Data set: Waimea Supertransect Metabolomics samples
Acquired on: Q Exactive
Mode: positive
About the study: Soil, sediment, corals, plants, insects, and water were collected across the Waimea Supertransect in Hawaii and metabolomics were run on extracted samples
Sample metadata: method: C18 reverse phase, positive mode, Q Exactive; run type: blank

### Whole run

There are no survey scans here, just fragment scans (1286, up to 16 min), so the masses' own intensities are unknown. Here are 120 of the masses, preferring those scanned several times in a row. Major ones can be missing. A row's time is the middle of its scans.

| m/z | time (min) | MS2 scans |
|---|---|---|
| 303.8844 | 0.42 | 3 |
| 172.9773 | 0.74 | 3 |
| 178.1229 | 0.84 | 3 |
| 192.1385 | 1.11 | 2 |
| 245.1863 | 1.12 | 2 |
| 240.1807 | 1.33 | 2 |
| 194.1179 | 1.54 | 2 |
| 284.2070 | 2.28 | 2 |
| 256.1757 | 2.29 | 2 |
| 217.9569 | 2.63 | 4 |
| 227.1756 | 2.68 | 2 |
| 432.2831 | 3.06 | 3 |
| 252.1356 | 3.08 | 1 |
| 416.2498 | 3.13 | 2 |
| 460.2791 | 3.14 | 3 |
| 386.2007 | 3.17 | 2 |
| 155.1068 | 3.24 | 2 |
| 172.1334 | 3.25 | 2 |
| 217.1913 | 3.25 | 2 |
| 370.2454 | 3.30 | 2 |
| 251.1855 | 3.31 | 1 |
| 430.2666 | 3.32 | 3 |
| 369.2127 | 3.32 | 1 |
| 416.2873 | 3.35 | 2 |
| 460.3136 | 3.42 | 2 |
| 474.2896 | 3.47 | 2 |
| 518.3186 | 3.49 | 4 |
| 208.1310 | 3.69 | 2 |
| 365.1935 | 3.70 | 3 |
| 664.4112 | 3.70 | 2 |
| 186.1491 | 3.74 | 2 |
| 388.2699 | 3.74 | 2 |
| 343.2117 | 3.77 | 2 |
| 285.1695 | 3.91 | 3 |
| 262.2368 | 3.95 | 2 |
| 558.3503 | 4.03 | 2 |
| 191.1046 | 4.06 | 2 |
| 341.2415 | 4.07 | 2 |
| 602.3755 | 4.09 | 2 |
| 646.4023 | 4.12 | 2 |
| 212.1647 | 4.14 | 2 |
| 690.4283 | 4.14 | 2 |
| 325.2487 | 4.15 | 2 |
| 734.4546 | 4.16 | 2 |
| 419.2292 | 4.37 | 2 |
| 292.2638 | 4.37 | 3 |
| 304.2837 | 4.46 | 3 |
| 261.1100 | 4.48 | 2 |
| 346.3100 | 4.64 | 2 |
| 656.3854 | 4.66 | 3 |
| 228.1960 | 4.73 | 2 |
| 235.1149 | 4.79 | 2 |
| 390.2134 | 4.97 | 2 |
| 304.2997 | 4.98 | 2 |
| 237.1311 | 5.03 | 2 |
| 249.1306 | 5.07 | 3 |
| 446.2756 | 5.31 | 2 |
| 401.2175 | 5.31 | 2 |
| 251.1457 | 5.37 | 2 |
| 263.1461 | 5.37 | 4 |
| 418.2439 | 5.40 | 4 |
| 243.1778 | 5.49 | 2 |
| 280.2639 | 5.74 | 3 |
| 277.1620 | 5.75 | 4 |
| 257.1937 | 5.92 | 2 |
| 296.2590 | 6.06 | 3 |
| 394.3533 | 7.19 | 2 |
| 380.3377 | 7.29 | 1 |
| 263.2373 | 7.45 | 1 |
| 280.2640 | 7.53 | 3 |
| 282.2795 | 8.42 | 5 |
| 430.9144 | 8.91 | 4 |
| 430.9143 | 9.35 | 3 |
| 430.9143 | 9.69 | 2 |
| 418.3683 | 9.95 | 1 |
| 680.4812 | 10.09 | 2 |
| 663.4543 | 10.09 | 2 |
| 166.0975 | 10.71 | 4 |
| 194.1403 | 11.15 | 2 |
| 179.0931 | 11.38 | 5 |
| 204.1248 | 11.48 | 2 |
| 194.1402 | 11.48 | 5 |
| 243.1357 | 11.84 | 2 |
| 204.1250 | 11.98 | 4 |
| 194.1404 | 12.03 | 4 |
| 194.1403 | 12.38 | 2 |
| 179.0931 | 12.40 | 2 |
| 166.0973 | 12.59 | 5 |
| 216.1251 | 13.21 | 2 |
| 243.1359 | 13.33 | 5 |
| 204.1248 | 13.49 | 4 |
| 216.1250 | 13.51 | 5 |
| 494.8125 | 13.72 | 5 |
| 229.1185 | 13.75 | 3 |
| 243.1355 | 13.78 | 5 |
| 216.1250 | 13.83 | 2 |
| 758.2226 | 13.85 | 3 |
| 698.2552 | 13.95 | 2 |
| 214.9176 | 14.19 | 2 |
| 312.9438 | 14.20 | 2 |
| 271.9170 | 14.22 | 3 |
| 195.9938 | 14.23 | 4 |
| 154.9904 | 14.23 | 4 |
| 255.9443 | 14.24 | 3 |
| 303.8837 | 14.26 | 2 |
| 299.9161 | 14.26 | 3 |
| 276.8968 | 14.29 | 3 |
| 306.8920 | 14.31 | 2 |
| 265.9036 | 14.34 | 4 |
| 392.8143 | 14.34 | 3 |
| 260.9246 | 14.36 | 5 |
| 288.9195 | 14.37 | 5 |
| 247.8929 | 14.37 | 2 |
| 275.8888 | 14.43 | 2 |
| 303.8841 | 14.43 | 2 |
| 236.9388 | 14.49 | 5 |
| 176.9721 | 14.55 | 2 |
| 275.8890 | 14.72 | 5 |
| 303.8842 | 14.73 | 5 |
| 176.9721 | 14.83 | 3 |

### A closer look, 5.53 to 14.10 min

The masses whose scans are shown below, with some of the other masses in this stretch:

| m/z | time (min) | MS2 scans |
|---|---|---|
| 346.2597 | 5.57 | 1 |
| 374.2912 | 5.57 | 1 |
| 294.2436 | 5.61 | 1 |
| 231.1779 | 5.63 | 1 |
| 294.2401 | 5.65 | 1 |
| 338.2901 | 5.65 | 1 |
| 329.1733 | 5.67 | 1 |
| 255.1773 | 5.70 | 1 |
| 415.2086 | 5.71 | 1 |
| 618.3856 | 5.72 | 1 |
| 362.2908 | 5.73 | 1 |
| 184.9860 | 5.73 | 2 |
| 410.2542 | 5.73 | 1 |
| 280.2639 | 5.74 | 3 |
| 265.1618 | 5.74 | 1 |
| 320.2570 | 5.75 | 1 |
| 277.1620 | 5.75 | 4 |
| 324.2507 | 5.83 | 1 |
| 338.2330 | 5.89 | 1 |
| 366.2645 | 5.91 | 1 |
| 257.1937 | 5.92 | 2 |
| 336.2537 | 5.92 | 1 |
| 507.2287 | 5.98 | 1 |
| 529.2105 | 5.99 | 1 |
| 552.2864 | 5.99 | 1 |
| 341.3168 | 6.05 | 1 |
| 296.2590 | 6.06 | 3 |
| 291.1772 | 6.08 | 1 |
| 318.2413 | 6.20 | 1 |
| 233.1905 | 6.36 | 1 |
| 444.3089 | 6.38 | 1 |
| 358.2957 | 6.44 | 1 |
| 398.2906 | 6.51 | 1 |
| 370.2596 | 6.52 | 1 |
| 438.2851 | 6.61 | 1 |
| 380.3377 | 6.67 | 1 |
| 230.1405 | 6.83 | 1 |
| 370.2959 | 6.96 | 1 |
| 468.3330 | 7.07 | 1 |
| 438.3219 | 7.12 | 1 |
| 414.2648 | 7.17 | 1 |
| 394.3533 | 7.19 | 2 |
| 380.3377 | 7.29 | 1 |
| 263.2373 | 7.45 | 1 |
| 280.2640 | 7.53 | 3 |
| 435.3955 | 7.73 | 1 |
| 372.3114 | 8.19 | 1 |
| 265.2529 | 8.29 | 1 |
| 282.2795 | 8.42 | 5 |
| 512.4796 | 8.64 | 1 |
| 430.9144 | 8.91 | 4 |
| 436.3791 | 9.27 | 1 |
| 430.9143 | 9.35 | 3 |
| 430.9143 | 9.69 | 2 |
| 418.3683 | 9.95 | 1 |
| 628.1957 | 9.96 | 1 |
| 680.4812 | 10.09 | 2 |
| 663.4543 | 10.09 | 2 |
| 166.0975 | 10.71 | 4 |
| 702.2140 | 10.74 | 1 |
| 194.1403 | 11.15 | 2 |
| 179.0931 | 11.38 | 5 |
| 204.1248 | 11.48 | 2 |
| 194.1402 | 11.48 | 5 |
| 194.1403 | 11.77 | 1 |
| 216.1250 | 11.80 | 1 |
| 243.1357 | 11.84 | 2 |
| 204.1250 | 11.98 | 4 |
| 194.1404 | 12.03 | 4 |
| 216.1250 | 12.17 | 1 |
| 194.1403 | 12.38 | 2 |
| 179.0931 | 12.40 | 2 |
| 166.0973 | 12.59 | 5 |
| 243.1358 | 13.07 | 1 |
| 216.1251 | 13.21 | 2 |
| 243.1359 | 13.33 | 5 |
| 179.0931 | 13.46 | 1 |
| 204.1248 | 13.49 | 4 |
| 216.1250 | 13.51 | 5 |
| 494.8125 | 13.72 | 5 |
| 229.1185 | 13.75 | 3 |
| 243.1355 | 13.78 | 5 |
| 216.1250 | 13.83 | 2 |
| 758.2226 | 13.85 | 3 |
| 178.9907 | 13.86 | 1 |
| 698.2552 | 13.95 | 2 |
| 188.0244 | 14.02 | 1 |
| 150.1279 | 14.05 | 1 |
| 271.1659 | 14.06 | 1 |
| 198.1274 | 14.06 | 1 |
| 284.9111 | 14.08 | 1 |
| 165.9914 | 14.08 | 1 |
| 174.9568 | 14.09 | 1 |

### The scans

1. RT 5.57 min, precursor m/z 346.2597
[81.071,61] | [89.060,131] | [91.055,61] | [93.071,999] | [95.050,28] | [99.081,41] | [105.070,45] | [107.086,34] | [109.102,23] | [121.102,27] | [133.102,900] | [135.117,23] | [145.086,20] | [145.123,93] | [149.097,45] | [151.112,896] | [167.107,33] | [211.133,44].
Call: Ion formula probably C18H36NO5+. (p = 0.81).
Peak assignments: m/z 151.112 C10H15O+ | m/z 149.097 C10H13O+ | m/z 145.123 C8H17O2+ | m/z 133.102 C10H13+ | m/z 105.070 C8H9+ | m/z 99.081 C6H11O+ | m/z 93.071 C7H9+ | m/z 91.055 C7H7+ | m/z 81.071 C6H9+

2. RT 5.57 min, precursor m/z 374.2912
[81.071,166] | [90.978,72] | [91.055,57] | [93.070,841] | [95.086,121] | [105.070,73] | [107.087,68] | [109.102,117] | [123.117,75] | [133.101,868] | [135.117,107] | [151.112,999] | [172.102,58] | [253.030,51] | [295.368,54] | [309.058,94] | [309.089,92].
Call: Ion formula probably C20H40NO5+. (p = 0.70).
Peak assignments: m/z 151.112 C10H15O+ | m/z 135.117 C10H15+ | m/z 133.101 C10H13+ | m/z 123.117 C9H15+ | m/z 109.102 C8H13+ | m/z 107.087 C8H11+ | m/z 105.070 C8H9+ | m/z 95.086 C7H11+ | m/z 93.070 C7H9+ | m/z 91.055 C7H7+ | m/z 81.071 C6H9+

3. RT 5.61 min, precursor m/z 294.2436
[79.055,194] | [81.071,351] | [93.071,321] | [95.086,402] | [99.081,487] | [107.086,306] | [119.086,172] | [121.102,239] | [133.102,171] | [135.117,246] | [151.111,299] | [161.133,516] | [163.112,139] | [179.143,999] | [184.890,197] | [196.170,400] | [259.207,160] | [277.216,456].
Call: Tentatively the lipid FA 18:3;O amide (C18H31NO2, [M+H]+). (p = 0.50).
Peak assignments: m/z 259.207 C18H27O+ loss of H2O + NH3 | m/z 196.170 C12H22NO+ loss of C6H10O | m/z 179.143 C12H19O+ | m/z 163.112 C11H15O+ | m/z 161.133 C12H17+ | m/z 135.117 C10H15+ | m/z 133.102 C10H13+ | m/z 121.102 C9H13+ | m/z 119.086 C9H11+ | m/z 107.086 C8H11+ | m/z 99.081 C6H11O+ | m/z 95.086 C7H11+ | m/z 93.071 C7H9+ | m/z 81.071 C6H9+ | m/z 79.055 C6H7+

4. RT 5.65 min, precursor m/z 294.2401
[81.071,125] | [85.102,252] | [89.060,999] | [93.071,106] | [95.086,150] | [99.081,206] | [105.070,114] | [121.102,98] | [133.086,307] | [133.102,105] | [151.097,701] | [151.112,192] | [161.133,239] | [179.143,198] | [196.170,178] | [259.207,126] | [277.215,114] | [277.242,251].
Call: Precursor loses NH3 to 277.215. Low-mass fragments fit 133.086 C6H13O3+, 99.081 C6H11O+, 93.071 C7H9+, 89.060 C4H9O2+, 85.102 C6H13+, 81.071 C6H9+. Possible markers: 133.086 (polyethylene glycol unit), 89.060 (polyethylene glycol unit).

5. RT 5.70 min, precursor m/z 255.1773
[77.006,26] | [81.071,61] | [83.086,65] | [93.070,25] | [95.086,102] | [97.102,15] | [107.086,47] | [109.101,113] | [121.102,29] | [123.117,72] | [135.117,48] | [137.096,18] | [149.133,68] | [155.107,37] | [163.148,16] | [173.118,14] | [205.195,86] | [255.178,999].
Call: Ion formula probably C15H27OS+. (p = 0.76).
Peak assignments: m/z 255.178 precursor | m/z 205.195 C15H25+ loss of H2OS | m/z 163.148 C12H19+ loss of C3H8OS | m/z 149.133 C11H17+ | m/z 137.096 C9H13O+ | m/z 135.117 C10H15+ | m/z 123.117 C9H15+ | m/z 121.102 C9H13+ | m/z 109.101 C8H13+ | m/z 107.086 C8H11+ | m/z 97.102 C7H13+ | m/z 95.086 C7H11+ | m/z 93.070 C7H9+ | m/z 83.086 C6H11+ | m/z 81.071 C6H9+ | m/z 77.006 C2H5OS+

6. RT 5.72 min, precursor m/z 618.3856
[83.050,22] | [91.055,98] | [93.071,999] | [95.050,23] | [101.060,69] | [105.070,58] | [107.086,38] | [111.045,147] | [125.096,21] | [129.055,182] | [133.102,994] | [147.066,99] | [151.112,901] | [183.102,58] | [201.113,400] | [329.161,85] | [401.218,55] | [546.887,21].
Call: C31H56NO11+; most likely C31H52O11 as [M+NH4]+. No structure assigned. (p = 0.90).
Peak assignments: m/z 401.218 C20H33O8+ | m/z 329.161 C16H25O7+ | m/z 201.113 C10H17O4+ | m/z 183.102 C10H15O3+ | m/z 151.112 C10H15O+ | m/z 147.066 C6H11O4+ | m/z 133.102 C10H13+ | m/z 129.055 C6H9O3+ | m/z 111.045 C6H7O2+ | m/z 105.070 C8H9+ | m/z 101.060 C5H9O2+ | m/z 93.071 C7H9+ | m/z 91.055 C7H7+

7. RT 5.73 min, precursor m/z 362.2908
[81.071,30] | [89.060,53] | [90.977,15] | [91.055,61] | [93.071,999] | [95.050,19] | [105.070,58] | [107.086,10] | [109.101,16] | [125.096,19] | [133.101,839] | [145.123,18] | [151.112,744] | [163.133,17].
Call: Ion formula probably C19H40NO5+. (p = 0.75).
Peak assignments: m/z 151.112 C10H15O+ | m/z 133.101 C10H13+ | m/z 105.070 C8H9+ | m/z 93.071 C7H9+ | m/z 91.055 C7H7+

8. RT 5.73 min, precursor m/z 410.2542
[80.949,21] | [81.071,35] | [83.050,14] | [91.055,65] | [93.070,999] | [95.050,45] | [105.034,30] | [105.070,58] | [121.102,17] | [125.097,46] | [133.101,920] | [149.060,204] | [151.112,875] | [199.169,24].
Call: C22H36NO6+; most likely C22H32O6 as [M+NH4]+. No structure assigned. (p = 0.87).
Peak assignments: m/z 151.112 C10H15O+ | m/z 149.060 C9H9O2+ | m/z 133.101 C10H13+ | m/z 125.097 C8H13O+ | m/z 105.070 C8H9+ | m/z 95.050 C6H7O+ | m/z 93.070 C7H9+ | m/z 91.055 C7H7+

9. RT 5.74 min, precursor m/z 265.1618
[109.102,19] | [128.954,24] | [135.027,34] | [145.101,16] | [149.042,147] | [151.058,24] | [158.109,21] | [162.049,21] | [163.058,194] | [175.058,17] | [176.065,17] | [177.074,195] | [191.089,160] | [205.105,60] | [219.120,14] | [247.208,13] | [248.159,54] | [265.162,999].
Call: Ion formula probably C16H25OS+. (p = 0.89).
Peak assignments: m/z 265.162 precursor | m/z 205.105 C13H17S+ loss of C3H8O | m/z 191.089 C12H15S+ loss of C4H10O | m/z 177.074 C11H13S+ loss of C5H12O | m/z 163.058 C10H11S+ | m/z 158.109 C12H14+• | m/z 151.058 C9H11S+ | m/z 149.042 C9H9S+ | m/z 145.101 C11H13+ | m/z 135.027 C8H7S+ | m/z 109.102 C8H13+

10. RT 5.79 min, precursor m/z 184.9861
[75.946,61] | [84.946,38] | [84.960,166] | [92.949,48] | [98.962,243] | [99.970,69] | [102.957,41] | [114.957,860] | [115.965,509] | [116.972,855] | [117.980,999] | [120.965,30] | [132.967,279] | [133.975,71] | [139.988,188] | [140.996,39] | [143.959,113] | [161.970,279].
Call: Likely inorganic or metal-containing ion. (p = 0.80)

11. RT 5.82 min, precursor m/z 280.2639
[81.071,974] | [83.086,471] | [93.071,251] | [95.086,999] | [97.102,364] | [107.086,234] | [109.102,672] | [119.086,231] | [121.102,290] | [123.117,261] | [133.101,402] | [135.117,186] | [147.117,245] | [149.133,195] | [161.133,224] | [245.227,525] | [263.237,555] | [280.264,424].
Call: Probably FA 18:2 amide, C18H33NO, as [M+H]+. (p = 0.79).
Peak assignments: m/z 280.264 precursor | m/z 263.237 C18H31O+ loss of NH3 | m/z 245.227 C18H29+ loss of H2O + NH3 | m/z 149.133 C11H17+ | m/z 147.117 C11H15+ | m/z 135.117 C10H15+ | m/z 133.101 C10H13+ | m/z 123.117 C9H15+ | m/z 121.102 C9H13+ | m/z 119.086 C9H11+ | m/z 109.102 C8H13+ | m/z 107.086 C8H11+ | m/z 97.102 C7H13+ | m/z 95.086 C7H11+ | m/z 93.071 C7H9+ | m/z 83.086 C6H11+ | m/z 81.071 C6H9+

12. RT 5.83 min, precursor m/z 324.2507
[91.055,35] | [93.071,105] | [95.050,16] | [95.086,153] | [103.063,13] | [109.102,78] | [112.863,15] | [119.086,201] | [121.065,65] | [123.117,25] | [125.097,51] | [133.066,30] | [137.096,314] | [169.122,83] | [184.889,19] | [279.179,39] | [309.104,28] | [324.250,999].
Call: Low-mass fragments fit 123.117 C9H15+, 119.086 C9H11+, 109.102 C8H13+, 95.086 C7H11+, 93.071 C7H9+, 91.055 C7H7+.

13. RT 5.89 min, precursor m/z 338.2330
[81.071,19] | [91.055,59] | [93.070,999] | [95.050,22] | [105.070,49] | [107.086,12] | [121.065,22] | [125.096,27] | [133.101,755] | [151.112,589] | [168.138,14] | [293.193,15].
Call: Composition C19H32NO4+; not identified further. (p = 1.00).
Peak assignments: m/z 151.112 C10H15O+ | m/z 133.101 C10H13+ | m/z 105.070 C8H9+ | m/z 93.070 C7H9+ | m/z 91.055 C7H7+

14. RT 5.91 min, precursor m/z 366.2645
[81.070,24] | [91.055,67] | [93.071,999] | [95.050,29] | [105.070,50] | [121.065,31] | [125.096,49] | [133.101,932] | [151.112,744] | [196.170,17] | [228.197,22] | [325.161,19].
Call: Composition C21H36NO4+; not identified further. (p = 1.00).
Peak assignments: m/z 151.112 C10H15O+ | m/z 133.101 C10H13+ | m/z 125.096 C8H13O+ | m/z 105.070 C8H9+ | m/z 93.071 C7H9+ | m/z 91.055 C7H7+

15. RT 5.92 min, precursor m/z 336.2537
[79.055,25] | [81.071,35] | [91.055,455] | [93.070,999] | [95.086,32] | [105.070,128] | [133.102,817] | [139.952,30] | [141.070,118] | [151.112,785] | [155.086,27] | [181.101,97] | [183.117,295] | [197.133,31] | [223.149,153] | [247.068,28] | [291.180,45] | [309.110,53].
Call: C20H34NO3+; most likely C20H30O3 as [M+NH4]+. No structure assigned. This scan alone may not settle the call. (p = 0.82).
Peak assignments: m/z 223.149 C17H19+ | m/z 183.117 C14H15+ | m/z 181.101 C14H13+ | m/z 151.112 C10H15O+ | m/z 141.070 C11H9+ | m/z 133.102 C10H13+ | m/z 105.070 C8H9+ | m/z 93.070 C7H9+ | m/z 91.055 C7H7+

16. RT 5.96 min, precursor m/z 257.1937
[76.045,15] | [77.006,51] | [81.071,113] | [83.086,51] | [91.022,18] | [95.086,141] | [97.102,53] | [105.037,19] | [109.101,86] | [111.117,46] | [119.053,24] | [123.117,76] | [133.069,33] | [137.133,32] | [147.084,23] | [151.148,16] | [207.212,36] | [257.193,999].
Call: C15H29OS+; most likely C15H28OS as [M+H]+. No structure assigned. (p = 0.89).
Peak assignments: m/z 257.193 precursor | m/z 207.212 C15H27+ loss of H2OS | m/z 151.148 C11H19+ | m/z 147.084 C7H15OS+ | m/z 137.133 C10H17+ | m/z 133.069 C6H13OS+ | m/z 123.117 C9H15+ | m/z 119.053 C5H11OS+ | m/z 111.117 C8H15+ | m/z 109.101 C8H13+ | m/z 105.037 C4H9OS+ | m/z 97.102 C7H13+ | m/z 95.086 C7H11+ | m/z 91.022 C3H7OS+ | m/z 83.086 C6H11+ | m/z 81.071 C6H9+ | m/z 77.006 C2H5OS+

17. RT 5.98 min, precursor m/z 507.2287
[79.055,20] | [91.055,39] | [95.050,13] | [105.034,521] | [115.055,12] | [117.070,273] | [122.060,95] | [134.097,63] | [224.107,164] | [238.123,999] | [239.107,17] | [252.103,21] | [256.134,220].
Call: Level 2: Asperphenamate | C32H30N2O4 | [M+H]+ | O=C(NC(COC(=O)C(Cc1ccccc1)NC(=O)c1ccccc1)Cc1ccccc1)c1ccccc1.
Peak assignments: m/z 256.134 C16H18NO2+ | m/z 252.103 C16H14NO2+ | m/z 239.107 C16H15O2+ | m/z 238.123 C16H16NO+ | m/z 224.107 C15H14NO+ | m/z 134.097 C9H12N+ | m/z 122.060 C7H8NO+ | m/z 117.070 C9H9+ | m/z 115.055 C9H7+ | m/z 105.034 C7H5O+ benzoyl | m/z 95.050 C6H7O+ | m/z 91.055 C7H7+ benzyl/tropylium | m/z 79.055 C6H7+

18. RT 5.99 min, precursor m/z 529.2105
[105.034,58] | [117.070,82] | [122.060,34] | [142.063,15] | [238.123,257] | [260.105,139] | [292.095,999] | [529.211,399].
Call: Comes out with scan 17, and together they fit one molecule, C32H30N2O4, as [M+H]+ there and [M+Na]+ here. Putatively Asperphenamate (C32H30N2O4, [M+Na]+): O=C(NC(COC(=O)C(Cc1ccccc1)NC(=O)c1ccccc1)Cc1ccccc1)c1ccccc1 A positional isomer or stereoisomer could give the same spectrum. (Organic acids and derivatives > Carboxylic acids and derivatives).
Peak assignments: m/z 529.211 precursor | m/z 292.095 C16H15NNaO3+ | m/z 260.105 C16H15NNaO+ | m/z 238.123 C16H16NO+ | m/z 122.060 C7H8NO+ | m/z 117.070 C9H9+ | m/z 105.034 C7H5O+ benzoyl

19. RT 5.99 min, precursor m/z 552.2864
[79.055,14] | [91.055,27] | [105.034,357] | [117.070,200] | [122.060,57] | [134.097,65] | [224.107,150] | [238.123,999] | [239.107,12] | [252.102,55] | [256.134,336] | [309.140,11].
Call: C34H38N3O4+; most likely C34H34N2O4 as [M+NH4]+. No structure assigned. (p = 0.85).
Peak assignments: m/z 256.134 C16H18NO2+ | m/z 252.102 C16H14NO2+ | m/z 238.123 C16H16NO+ | m/z 224.107 C15H14NO+ | m/z 134.097 C9H12N+ | m/z 122.060 C7H8NO+ | m/z 117.070 C9H9+ | m/z 105.034 C7H5O+
Ranked candidates for C34H34N2O4 [M+NH4]+: 0.14 O=C(NC(COC(=O)C(CCCc1ccccc1)NC(=O)c1ccccc1)Cc1ccccc1)c1ccccc1 (in silico) | 0.86 not listed

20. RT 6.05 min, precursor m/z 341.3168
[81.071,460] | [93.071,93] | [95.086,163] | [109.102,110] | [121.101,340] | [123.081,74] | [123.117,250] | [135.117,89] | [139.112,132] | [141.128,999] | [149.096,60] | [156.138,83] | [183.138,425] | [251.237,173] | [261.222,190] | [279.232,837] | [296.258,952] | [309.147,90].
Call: Low-mass fragments fit 139.112 C9H15O+, 135.117 C10H15+, 123.117 C9H15+, 121.101 C9H13+, 109.102 C8H13+, 95.086 C7H11+, 93.071 C7H9+, 81.071 C6H9+.

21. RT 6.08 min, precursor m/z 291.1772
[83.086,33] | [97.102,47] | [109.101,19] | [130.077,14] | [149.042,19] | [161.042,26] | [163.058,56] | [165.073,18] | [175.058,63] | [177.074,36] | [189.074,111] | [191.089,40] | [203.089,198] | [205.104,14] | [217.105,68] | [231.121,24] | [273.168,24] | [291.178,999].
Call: Ion formula probably C18H27OS+. (p = 0.90).
Peak assignments: m/z 291.178 precursor | m/z 273.168 C18H25S+ loss of H2O | m/z 231.121 C15H19S+ loss of C3H8O | m/z 217.105 C14H17S+ loss of C4H10O | m/z 203.089 C13H15S+ loss of C5H12O | m/z 191.089 C12H15S+ | m/z 189.074 C12H13S+ | m/z 177.074 C11H13S+ | m/z 175.058 C11H11S+ | m/z 163.058 C10H11S+ | m/z 161.042 C10H9S+ | m/z 149.042 C9H9S+ | m/z 109.101 C8H13+ | m/z 97.102 C7H13+ | m/z 83.086 C6H11+

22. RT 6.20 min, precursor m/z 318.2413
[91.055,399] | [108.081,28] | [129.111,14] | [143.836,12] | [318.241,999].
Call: Composition C18H33NNaO2+; not identified further. This ion alone may not settle the call. (p = 0.96).
Peak assignments: m/z 318.241 precursor | m/z 108.081 C7H10N+ | m/z 91.055 C7H7+

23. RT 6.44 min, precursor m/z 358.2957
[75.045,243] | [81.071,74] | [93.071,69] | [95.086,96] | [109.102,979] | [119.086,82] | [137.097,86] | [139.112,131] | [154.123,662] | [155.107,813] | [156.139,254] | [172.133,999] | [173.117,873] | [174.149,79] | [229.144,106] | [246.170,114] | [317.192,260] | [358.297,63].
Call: Composition C20H40NO4+; not identified further. (p = 0.93).
Peak assignments: m/z 358.297 precursor | m/z 229.144 C12H21O4+ | m/z 174.149 C9H20NO2+ | m/z 173.117 C9H17O3+ | m/z 172.133 C9H18NO2+ | m/z 156.139 C9H18NO+ | m/z 155.107 C9H15O2+ | m/z 154.123 C9H16NO+ | m/z 139.112 C9H15O+ | m/z 137.097 C9H13O+ | m/z 119.086 C9H11+ | m/z 109.102 C8H13+ | m/z 95.086 C7H11+ | m/z 93.071 C7H9+ | m/z 81.071 C6H9+ | m/z 75.045 C3H7O2+

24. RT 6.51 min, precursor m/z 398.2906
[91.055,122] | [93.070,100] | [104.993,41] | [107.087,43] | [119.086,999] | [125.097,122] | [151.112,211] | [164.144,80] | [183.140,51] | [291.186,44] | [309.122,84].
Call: Ion formula probably C22H40NO5+. (p = 0.54).
Peak assignments: m/z 164.144 C11H18N+ | m/z 151.112 C10H15O+ | m/z 125.097 C8H13O+ | m/z 119.086 C9H11+ | m/z 107.087 C8H11+ | m/z 93.070 C7H9+ | m/z 91.055 C7H7+

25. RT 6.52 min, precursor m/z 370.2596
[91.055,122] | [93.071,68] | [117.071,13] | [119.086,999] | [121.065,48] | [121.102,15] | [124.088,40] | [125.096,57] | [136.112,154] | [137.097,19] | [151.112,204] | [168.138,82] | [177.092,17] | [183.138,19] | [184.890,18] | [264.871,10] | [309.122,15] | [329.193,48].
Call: Composition C20H36NO5+; not identified further. (p = 0.97).
Peak assignments: m/z 168.138 C10H18NO+ | m/z 151.112 C10H15O+ | m/z 125.096 C8H13O+ | m/z 121.065 C8H9O+ | m/z 119.086 C9H11+ | m/z 93.071 C7H9+ | m/z 91.055 C7H7+

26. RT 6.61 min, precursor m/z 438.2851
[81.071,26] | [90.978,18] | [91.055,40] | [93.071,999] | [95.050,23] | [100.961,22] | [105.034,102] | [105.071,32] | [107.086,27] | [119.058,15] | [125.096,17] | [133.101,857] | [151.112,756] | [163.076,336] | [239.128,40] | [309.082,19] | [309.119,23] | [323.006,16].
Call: C24H40NO6+; most likely C24H36O6 as [M+NH4]+. No structure assigned. (p = 0.84).
Peak assignments: m/z 163.076 C10H11O2+ | m/z 151.112 C10H15O+ | m/z 133.101 C10H13+ | m/z 105.034 C7H5O+ | m/z 93.071 C7H9+ | m/z 91.055 C7H7+

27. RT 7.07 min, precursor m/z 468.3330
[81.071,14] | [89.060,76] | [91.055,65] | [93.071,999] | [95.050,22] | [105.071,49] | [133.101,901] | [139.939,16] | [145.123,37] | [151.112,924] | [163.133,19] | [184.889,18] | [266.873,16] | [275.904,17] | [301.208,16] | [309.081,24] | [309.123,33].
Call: Ion formula probably C26H46NO6+. (p = 0.51).
Peak assignments: m/z 151.112 C10H15O+ | m/z 133.101 C10H13+ | m/z 105.071 C8H9+ | m/z 93.071 C7H9+ | m/z 91.055 C7H7+

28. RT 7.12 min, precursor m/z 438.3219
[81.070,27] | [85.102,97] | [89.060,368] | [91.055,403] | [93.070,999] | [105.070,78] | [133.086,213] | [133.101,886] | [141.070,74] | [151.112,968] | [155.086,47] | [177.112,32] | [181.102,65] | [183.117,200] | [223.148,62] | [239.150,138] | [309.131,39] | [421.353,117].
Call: Ion formula probably C25H44NO5+. (p = 0.84).
Peak assignments: m/z 223.148 C17H19+ | m/z 183.117 C14H15+ | m/z 181.102 C14H13+ | m/z 155.086 C12H11+ | m/z 151.112 C10H15O+ | m/z 141.070 C11H9+ | m/z 133.101 C10H13+ | m/z 105.070 C8H9+ | m/z 93.070 C7H9+ | m/z 91.055 C7H7+ | m/z 85.102 C6H13+

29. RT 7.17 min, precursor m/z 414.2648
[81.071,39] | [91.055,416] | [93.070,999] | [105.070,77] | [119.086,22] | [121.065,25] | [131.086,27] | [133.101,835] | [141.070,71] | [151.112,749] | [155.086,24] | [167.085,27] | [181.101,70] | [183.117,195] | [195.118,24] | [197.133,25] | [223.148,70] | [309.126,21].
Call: Ion formula probably C25H36NO4+. (p = 0.86).
Peak assignments: m/z 223.148 C17H19+ | m/z 183.117 C14H15+ | m/z 181.101 C14H13+ | m/z 151.112 C10H15O+ | m/z 141.070 C11H9+ | m/z 133.101 C10H13+ | m/z 105.070 C8H9+ | m/z 93.070 C7H9+ | m/z 91.055 C7H7+

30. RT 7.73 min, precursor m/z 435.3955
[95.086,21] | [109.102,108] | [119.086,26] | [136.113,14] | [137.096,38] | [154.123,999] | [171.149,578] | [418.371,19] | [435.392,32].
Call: Composition C27H51N2O2+; not identified further. (p = 1.00).
Peak assignments: m/z 435.392 precursor | m/z 171.149 C9H19N2O+ | m/z 154.123 C9H16NO+ | m/z 109.102 C8H13+

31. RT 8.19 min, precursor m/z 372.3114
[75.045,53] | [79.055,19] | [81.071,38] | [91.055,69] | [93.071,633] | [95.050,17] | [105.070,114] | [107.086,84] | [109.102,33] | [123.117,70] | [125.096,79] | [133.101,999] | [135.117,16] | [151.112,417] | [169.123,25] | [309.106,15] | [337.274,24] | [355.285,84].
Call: Composition C21H42NO4+; not identified further. (p = 1.00).
Peak assignments: m/z 355.285 C21H39O4+ loss of NH3 | m/z 151.112 C10H15O+ | m/z 133.101 C10H13+ | m/z 125.096 C8H13O+ | m/z 123.117 C9H15+ | m/z 107.086 C8H11+ | m/z 105.070 C8H9+ | m/z 93.071 C7H9+ | m/z 91.055 C7H7+ | m/z 75.045 C3H7O2+

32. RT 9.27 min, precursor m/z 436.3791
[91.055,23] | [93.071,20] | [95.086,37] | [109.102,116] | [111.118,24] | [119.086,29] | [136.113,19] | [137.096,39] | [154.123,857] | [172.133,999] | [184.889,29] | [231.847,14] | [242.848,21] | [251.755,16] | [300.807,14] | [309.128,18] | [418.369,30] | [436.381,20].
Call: C27H50NO3+; most likely C27H49NO3 as [M+H]+. No structure assigned. (p = 0.93).
Peak assignments: m/z 436.381 precursor | m/z 172.133 C9H18NO2+ | m/z 154.123 C9H16NO+ | m/z 109.102 C8H13+

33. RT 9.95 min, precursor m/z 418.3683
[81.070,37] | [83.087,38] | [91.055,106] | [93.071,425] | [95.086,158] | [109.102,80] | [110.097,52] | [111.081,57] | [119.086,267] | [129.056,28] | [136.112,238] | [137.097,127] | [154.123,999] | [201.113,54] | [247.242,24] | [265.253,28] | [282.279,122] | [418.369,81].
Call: Ion formula probably C27H48NO2+. (p = 0.60).
Peak assignments: m/z 418.369 precursor | m/z 282.279 C18H36NO+ | m/z 154.123 C9H16NO+ | m/z 137.097 C9H13O+ | m/z 136.112 C9H14N+ | m/z 119.086 C9H11+ | m/z 111.081 C7H11O+ | m/z 110.097 C7H12N+ | m/z 109.102 C8H13+ | m/z 95.086 C7H11+ | m/z 93.071 C7H9+ | m/z 91.055 C7H7+

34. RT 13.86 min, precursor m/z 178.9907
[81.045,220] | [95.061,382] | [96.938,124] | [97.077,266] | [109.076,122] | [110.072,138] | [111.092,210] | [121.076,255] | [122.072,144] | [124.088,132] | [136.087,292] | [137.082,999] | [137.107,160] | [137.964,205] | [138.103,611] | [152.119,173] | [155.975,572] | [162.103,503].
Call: Not annotated.

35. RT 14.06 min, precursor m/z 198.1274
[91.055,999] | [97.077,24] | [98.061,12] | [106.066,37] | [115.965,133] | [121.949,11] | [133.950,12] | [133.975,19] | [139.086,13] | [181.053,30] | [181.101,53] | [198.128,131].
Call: Composition C14H16N+; not identified further. This scan alone may not settle the call. (p = 0.97).
Peak assignments: m/z 198.128 precursor | m/z 181.101 C14H13+ loss of NH3 | m/z 91.055 C7H7+

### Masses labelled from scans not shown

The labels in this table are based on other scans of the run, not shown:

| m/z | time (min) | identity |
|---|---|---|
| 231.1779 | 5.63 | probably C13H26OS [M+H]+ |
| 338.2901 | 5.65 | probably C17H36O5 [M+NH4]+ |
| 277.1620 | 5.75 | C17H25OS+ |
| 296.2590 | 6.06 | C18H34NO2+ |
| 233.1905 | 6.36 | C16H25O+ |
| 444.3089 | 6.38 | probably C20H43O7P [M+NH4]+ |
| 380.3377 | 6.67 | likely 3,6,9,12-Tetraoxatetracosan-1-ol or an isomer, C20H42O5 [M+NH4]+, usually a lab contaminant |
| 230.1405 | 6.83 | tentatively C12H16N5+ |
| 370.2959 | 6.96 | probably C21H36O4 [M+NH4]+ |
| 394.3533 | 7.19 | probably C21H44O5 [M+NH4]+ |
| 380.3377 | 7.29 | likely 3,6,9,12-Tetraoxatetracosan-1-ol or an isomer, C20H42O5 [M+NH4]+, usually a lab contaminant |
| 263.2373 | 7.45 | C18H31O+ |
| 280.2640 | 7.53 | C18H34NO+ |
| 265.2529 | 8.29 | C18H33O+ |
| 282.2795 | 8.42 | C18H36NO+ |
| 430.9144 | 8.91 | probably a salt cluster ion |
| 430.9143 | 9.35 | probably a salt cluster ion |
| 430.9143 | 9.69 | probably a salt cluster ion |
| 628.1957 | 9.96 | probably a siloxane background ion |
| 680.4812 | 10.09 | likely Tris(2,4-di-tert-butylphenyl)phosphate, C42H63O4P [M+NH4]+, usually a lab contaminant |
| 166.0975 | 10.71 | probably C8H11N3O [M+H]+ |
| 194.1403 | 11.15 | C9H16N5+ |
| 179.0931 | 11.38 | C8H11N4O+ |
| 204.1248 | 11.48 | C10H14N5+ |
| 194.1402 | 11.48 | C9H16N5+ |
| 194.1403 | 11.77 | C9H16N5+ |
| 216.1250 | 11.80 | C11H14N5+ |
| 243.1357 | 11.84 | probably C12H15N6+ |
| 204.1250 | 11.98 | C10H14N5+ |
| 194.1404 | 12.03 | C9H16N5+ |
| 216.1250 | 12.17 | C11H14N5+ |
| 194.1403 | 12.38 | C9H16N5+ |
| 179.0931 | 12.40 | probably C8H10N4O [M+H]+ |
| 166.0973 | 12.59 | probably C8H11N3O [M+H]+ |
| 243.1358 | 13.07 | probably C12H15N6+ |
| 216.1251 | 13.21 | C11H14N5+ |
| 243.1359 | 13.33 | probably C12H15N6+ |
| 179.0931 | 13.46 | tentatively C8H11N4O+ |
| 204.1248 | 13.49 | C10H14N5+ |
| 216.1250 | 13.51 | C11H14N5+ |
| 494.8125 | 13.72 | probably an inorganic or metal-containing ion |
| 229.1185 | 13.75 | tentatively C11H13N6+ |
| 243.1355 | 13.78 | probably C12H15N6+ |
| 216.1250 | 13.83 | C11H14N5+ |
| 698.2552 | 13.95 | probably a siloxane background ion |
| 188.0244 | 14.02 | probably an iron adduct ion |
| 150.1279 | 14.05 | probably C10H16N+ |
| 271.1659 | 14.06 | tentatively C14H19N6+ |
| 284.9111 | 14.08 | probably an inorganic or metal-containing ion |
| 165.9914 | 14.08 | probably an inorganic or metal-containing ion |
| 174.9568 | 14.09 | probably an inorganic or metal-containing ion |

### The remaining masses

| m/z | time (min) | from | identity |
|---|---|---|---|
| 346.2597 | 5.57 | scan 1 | tentatively C18H36NO5+ |
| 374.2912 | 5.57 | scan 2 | tentatively C20H40NO5+ |
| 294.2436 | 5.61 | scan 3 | tentatively FA 18:3;O amide, C18H31NO2 [M+H]+ |
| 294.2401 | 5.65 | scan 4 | unlabelled |
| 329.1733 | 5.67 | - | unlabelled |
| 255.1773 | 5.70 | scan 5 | tentatively C15H27OS+ |
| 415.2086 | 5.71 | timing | probably [M+Na]+ of the molecule that gives 410.2542 (C22H32O6) |
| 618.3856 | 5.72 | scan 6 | probably C31H52O11 [M+NH4]+ |
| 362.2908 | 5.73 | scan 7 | tentatively C19H40NO5+ |
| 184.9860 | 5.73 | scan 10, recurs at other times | probably an inorganic or metal-containing ion (perhaps background, or a peak's tail) |
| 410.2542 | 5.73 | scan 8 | probably C22H32O6 [M+NH4]+ |
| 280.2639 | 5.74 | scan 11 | likely FA 18:2 amide, C18H33NO [M+H]+ |
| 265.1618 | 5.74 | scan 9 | tentatively C16H25OS+ |
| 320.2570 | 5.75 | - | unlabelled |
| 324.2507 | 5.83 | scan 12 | unlabelled |
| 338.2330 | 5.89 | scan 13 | C19H32NO4+ |
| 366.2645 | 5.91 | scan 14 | C21H36NO4+ |
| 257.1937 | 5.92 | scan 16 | probably C15H28OS [M+H]+ |
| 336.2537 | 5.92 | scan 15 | probably C20H30O3 [M+NH4]+ |
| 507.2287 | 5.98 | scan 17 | putatively Asperphenamate, C32H30N2O4 [M+H]+ |
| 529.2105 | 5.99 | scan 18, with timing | probably [M+Na]+ of the molecule that gives 507.2287 (putatively Asperphenamate) |
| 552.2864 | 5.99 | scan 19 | probably C34H34N2O4 [M+NH4]+ |
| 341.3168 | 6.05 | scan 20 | unlabelled |
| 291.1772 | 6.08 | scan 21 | tentatively C18H27OS+ |
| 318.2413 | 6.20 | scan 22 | probably C18H33NNaO2+ |
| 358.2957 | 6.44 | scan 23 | C20H40NO4+ |
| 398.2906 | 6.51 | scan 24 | tentatively C22H40NO5+ |
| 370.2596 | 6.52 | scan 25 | C20H36NO5+ |
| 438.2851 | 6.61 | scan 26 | probably C24H36O6 [M+NH4]+ |
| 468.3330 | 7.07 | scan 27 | tentatively C26H46NO6+ |
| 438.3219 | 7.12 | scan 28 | tentatively C25H44NO5+ |
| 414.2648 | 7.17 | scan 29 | tentatively C25H36NO4+ |
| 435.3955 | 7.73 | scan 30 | C27H51N2O2+ |
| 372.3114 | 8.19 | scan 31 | C21H42NO4+ |
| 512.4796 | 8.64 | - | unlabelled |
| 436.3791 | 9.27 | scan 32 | probably C27H49NO3 [M+H]+ |
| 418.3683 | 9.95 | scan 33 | tentatively C27H48NO2+ |
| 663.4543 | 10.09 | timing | probably [M+H]+ of the molecule that gives 680.4812 (likely Tris(2,4-di-tert-butylphenyl)phosphate), usually a lab contaminant |
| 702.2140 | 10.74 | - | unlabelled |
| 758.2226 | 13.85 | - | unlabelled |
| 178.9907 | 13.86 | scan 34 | unlabelled |
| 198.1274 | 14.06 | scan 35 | probably C14H16N+ |

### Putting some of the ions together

- At 5.73 min, 2 masses probably come from one molecule, C22H32O6: 410.2542 [M+NH4]+ and 415.2086 [M+Na]+.
- At 5.98 min, 2 masses probably come from one molecule, putatively Asperphenamate (C32H30N2O4): 507.2287 [M+H]+ and 529.2105 [M+Na]+.
- At 10.09 min, 2 masses probably come from one molecule, likely Tris(2,4-di-tert-butylphenyl)phosphate (C42H63O4P), usually a lab contaminant: 680.4812 [M+NH4]+ and 663.4543 [M+H]+.